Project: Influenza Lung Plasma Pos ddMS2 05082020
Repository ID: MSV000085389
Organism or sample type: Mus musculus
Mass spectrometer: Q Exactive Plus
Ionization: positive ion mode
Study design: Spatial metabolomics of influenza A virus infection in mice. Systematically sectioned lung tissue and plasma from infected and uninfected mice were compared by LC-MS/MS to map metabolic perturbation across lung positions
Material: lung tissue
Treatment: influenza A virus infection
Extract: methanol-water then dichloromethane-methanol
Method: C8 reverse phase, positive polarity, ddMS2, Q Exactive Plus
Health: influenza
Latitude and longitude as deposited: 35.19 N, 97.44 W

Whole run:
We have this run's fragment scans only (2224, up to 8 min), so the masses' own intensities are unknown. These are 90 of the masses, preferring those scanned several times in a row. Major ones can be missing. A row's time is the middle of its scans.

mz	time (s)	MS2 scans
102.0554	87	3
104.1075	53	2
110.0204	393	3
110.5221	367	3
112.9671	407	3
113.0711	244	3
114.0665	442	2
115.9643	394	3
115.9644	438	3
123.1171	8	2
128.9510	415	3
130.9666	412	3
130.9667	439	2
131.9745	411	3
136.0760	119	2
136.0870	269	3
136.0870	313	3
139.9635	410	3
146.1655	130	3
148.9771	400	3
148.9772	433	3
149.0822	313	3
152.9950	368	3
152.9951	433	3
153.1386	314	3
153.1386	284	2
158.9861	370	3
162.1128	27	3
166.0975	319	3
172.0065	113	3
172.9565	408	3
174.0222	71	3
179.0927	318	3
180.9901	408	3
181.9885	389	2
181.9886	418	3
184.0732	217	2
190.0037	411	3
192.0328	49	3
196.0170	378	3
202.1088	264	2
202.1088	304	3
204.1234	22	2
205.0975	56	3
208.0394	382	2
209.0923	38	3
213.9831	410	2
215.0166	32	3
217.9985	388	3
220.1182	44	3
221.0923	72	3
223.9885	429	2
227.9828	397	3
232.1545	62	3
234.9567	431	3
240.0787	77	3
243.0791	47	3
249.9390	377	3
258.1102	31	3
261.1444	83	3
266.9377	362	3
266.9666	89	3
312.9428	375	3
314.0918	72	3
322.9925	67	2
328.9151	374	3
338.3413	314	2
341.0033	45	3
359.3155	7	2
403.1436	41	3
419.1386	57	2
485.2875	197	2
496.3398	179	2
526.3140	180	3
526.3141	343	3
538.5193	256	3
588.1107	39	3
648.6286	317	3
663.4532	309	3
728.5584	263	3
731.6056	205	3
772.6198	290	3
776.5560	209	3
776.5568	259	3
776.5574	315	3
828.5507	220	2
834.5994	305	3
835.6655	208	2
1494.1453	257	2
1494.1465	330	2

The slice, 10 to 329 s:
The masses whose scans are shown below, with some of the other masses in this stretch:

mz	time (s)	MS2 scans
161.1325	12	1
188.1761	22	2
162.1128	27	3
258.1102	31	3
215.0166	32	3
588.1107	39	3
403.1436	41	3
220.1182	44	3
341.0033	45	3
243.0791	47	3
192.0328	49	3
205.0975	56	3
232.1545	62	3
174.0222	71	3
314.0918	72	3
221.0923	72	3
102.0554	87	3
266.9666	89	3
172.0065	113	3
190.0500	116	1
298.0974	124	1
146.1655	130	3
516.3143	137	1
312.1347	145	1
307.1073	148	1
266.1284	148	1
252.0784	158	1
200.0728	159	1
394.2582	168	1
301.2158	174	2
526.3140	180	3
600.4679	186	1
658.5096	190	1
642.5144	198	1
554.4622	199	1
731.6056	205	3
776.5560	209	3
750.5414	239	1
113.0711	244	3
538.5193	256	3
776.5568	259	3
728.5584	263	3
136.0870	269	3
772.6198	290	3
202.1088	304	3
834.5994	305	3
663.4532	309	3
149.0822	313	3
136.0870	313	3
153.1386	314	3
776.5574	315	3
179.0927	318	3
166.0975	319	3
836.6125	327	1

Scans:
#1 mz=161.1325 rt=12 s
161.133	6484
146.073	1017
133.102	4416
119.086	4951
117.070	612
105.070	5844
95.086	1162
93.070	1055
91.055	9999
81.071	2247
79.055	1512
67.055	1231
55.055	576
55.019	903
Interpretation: Fragment formulas: 133.102 C10H13+, 119.086 C9H11+, 105.070 C8H9+, 91.055 C7H7+. Composition C12H17+; not identified further. Estimated probability 0.99.

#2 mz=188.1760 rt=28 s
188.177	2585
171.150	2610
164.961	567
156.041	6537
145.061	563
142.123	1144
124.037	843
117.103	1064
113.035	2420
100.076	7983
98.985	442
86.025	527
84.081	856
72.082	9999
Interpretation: Assigned ions: 100.076 C5H10NO+, 72.082 C4H10N+. Likely formula C9H21N3O ([M+H]+, ion C9H22N3O+). Estimated probability 0.95.
Chance of each structure for C9H21N3O [M+H]+:
N1-Acetylspermidine, CC(=O)NCCCNCCCCN (0.22)
5-amino-N-(4-aminobutyl)pentanamide, NCCCCNC(=O)CCCCN (0.15)
not listed (0.63)

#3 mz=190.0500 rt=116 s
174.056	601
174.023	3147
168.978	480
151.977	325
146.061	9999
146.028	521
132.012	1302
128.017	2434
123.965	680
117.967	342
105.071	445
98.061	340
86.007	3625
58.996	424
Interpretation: Mass differences fit CO2 to 146.061. Likely formula C10H7NO3 ([M+H]+, ion C10H8NO3+). Much of the strong signal is not assigned to this ion.

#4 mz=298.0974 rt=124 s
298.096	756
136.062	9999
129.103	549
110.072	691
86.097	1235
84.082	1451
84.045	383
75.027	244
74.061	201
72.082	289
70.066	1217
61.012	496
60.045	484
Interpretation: Peaks explained: 136.062 C5H6N5+, 61.012 C2H5S+. Formula C11H15N5O3S, ion [M+H]+. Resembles 5'-methylthioadenosine (CSCC1OC(n2cnc3c(N)ncnc32)C(O)C1O) but not peak for peak; possibly an isomer.

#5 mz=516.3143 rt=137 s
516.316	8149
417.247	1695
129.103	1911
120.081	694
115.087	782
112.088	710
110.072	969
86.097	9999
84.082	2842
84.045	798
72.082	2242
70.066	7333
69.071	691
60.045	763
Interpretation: Fragments: 417.247 C17H33N6O6+, 129.103 C6H13N2O+, 86.097 C5H12N+, 84.082 C5H10N+, 72.082 C4H10N+, 70.066 C4H8N+. Likely formula C22H41N7O7 ([M+H]+, ion C22H42N7O7+). Estimated probability 0.91.
Chance of each structure for C22H41N7O7 [M+H]+:
CCC(C)C(NC(=O)C(N)CCC(=O)O)C(=O)NC(C(=O)NC(CCCNC(=N)N)C(=O)O)C(C)C (in silico) (0.09)
CC(C)CC(NC(=O)C(N)CCC(=O)O)C(=O)NC(C(=O)NC(CCCNC(=N)N)C(=O)O)C(C)C (in silico) (0.03)
not listed (0.88)

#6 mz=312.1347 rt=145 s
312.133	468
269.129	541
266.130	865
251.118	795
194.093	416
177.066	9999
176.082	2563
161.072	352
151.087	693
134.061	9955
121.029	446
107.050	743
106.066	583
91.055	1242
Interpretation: Fragment formulas: 266.130 C16H16N3O+, 251.118 C16H15N2O+, 177.066 C9H9N2O2+, 176.082 C9H10N3O+, 134.061 C8H8NO+, 91.055 C7H7+. Likely formula C17H17N3O3 ([M+H]+, ion C17H18N3O3+). Estimated probability 0.88.
Chance of each structure for C17H17N3O3 [M+H]+:
CC(=NNC(=O)C(=O)NCc1ccccc1)c1ccccc1O (in silico) (0.10)
N-benzyl-N'-[(E)-1-(4-hydroxyphenyl)ethylideneamino]oxamide, CC(=NNC(=O)C(=O)NCc1ccccc1)c1ccc(O)cc1 (0.04)
not listed (0.86)

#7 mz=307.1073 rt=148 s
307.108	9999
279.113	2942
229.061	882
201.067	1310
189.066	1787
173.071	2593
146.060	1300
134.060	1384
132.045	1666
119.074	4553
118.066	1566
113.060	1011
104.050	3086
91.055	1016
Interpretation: Fragment formulas: 279.113 C17H15N2O2+, 189.066 C10H9N2O2+, 173.071 C10H9N2O+, 104.050 C7H6N+. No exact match. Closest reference: Piperafizine B, O=c1[nH]c(=Cc2ccccc2)c(=O)[nH]c1=Cc1ccccc1 ([M+H]+ 291.1128), shifted by +15.9949 (+O). So [M+H]+ of C18H14N2O3. Probably an extra oxygen (hydroxylated or oxidized form); the site is not known. The link is tentative.

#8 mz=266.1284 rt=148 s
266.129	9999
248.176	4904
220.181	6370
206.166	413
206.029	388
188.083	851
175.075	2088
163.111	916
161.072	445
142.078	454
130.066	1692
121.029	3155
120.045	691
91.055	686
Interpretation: Mass differences fit C6H6 to 188.083. Low-mass fragments fit 130.066 C9H8N+, 91.055 C7H7+.

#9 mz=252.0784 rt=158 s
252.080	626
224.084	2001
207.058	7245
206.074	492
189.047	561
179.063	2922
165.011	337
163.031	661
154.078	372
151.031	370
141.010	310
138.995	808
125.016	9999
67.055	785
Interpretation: Assigned product ions: 207.058 C12H12ClO+, 125.016 C7H6Cl+. Likely formula C13H14ClNO2 ([M+H]+, ion C13H15ClNO2+). Estimated probability 0.96.
Chance of each structure for C13H14ClNO2 [M+H]+:
N-[(1S)-1-(2-chlorophenyl)-2-oxocyclohexyl]formamide, O=CNC1(c2ccccc2Cl)CCCCC1=O (in silico) (0.17)
not listed (0.83)

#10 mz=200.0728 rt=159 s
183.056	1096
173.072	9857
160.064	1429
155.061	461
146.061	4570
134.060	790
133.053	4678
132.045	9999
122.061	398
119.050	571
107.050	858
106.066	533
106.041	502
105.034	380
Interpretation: Low-mass fragments fit 107.050 C7H7O+, 106.066 C7H8N+.

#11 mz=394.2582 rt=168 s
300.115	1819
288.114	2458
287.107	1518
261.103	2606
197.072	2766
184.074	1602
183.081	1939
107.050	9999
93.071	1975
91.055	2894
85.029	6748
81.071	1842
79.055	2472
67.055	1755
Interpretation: Assigned ions: 107.050 C7H7O+, 91.055 C7H7+, 85.029 C4H5O2+. [M+H]+ of CAR 15:4;O, C22H35NO5 (rule-based lipid annotation).

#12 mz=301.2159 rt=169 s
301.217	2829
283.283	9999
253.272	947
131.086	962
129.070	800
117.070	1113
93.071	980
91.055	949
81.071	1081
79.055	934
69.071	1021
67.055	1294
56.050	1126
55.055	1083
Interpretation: Fragments: 117.070 C9H9+, 81.071 C6H9+, 67.055 C5H7+, 55.055 C4H7+. Composition C20H29O2+; not identified further. Much of the strong signal is not assigned to this ion.

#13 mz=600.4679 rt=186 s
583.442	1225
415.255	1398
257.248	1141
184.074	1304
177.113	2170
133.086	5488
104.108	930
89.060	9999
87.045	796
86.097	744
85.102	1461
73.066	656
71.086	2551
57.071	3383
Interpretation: Composition C30H66NO10+; not identified further. Estimated probability 1.00. Class: Organooxygen compounds.

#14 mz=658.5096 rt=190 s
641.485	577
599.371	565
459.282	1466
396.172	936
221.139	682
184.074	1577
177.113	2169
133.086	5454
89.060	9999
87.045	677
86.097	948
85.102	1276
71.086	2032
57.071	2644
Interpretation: Assigned ions: 133.086 C6H13O3+, 89.060 C4H9O2+, 57.071 C4H9+. Composition C33H72NO11+; not identified further. Estimated probability 1.00. Class: Organooxygen compounds.

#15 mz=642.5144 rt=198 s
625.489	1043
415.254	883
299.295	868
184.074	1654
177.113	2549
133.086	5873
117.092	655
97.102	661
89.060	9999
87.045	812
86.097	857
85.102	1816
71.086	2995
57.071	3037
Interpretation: Peaks explained: 177.113 C8H17O4+, 133.086 C6H13O3+, 89.060 C4H9O2+, 85.102 C6H13+, 71.086 C5H11+, 57.071 C4H9+. Composition C33H72NO10+; not identified further. Estimated probability 0.99. Class: Organooxygen compounds.

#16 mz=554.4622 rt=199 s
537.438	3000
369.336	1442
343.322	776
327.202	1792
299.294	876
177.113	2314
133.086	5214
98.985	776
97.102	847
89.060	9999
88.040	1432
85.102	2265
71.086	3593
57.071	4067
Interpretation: Peaks explained: 71.086 C5H11+, 57.071 C4H9+. Composition C29H64NO8+; not identified further. Estimated probability 1.00.

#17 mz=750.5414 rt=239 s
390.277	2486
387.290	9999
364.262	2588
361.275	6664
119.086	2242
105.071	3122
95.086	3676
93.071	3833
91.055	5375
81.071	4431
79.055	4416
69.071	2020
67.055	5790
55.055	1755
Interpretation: Assigned ions: 387.290 C25H39O3+, 361.275 C23H37O3+, 67.055 C5H7+. Level 3: C43H76NO7P | [M+H]+ | PE O-38:6 or isomer.

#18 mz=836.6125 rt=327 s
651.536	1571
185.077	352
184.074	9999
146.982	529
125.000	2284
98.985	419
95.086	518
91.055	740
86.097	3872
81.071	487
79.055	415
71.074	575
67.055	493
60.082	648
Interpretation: Composition C46H88NNaO8P+; not identified further. Another ion of the same compound would help confirm this. Estimated probability 0.91.

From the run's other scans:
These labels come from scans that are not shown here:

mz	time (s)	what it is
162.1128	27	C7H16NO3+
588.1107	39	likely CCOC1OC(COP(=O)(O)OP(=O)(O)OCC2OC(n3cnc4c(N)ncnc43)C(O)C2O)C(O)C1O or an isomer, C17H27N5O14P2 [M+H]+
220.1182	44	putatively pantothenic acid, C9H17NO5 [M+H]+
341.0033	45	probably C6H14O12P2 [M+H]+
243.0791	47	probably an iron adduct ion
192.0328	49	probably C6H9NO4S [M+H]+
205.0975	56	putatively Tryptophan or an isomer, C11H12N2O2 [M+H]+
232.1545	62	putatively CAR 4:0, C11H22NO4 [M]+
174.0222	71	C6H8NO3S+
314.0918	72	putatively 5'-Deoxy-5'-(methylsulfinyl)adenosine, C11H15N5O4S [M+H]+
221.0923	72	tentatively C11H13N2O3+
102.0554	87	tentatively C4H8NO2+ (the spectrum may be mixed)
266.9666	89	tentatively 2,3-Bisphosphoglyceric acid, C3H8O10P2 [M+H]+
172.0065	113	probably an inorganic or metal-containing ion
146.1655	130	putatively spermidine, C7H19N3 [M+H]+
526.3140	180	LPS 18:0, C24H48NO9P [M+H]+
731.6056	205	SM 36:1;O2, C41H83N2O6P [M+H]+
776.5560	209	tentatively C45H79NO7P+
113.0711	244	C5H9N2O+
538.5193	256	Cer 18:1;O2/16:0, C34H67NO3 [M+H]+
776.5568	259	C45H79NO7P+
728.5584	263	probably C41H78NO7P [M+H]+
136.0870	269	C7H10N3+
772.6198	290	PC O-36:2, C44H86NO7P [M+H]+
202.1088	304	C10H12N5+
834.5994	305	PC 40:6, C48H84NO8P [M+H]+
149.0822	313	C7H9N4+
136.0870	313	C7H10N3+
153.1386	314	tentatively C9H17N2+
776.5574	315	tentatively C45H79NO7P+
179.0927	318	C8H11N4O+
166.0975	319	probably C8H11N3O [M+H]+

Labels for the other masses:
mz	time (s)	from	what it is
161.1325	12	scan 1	C12H17+
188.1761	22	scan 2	probably C9H21N3O [M+H]+
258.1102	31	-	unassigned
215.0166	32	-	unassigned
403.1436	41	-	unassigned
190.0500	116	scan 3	probably C10H7NO3 [M+H]+ (the spectrum may be mixed)
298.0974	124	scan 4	tentatively 5'-methylthioadenosine or an isomer, C11H15N5O3S [M+H]+
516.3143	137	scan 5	probably C22H41N7O7 [M+H]+
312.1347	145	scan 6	probably C17H17N3O3 [M+H]+
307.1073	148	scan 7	probably C18H14N2O3 [M+H]+
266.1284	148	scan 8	unassigned
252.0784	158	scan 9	probably C13H14ClNO2 [M+H]+
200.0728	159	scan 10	unassigned
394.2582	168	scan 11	CAR 15:4;O, C22H35NO5 [M+H]+
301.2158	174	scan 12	probably C20H29O2+ (the spectrum may be mixed)
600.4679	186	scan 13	C30H66NO10+, in a PEG-type series, so probably a contaminant
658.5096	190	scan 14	C33H72NO11+
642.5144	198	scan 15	C33H72NO10+
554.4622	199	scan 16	C29H64NO8+
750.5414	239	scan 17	tentatively PE O-38:6 or an isomer, C43H76NO7P [M+H]+
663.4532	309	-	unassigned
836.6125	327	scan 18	probably C46H88NNaO8P+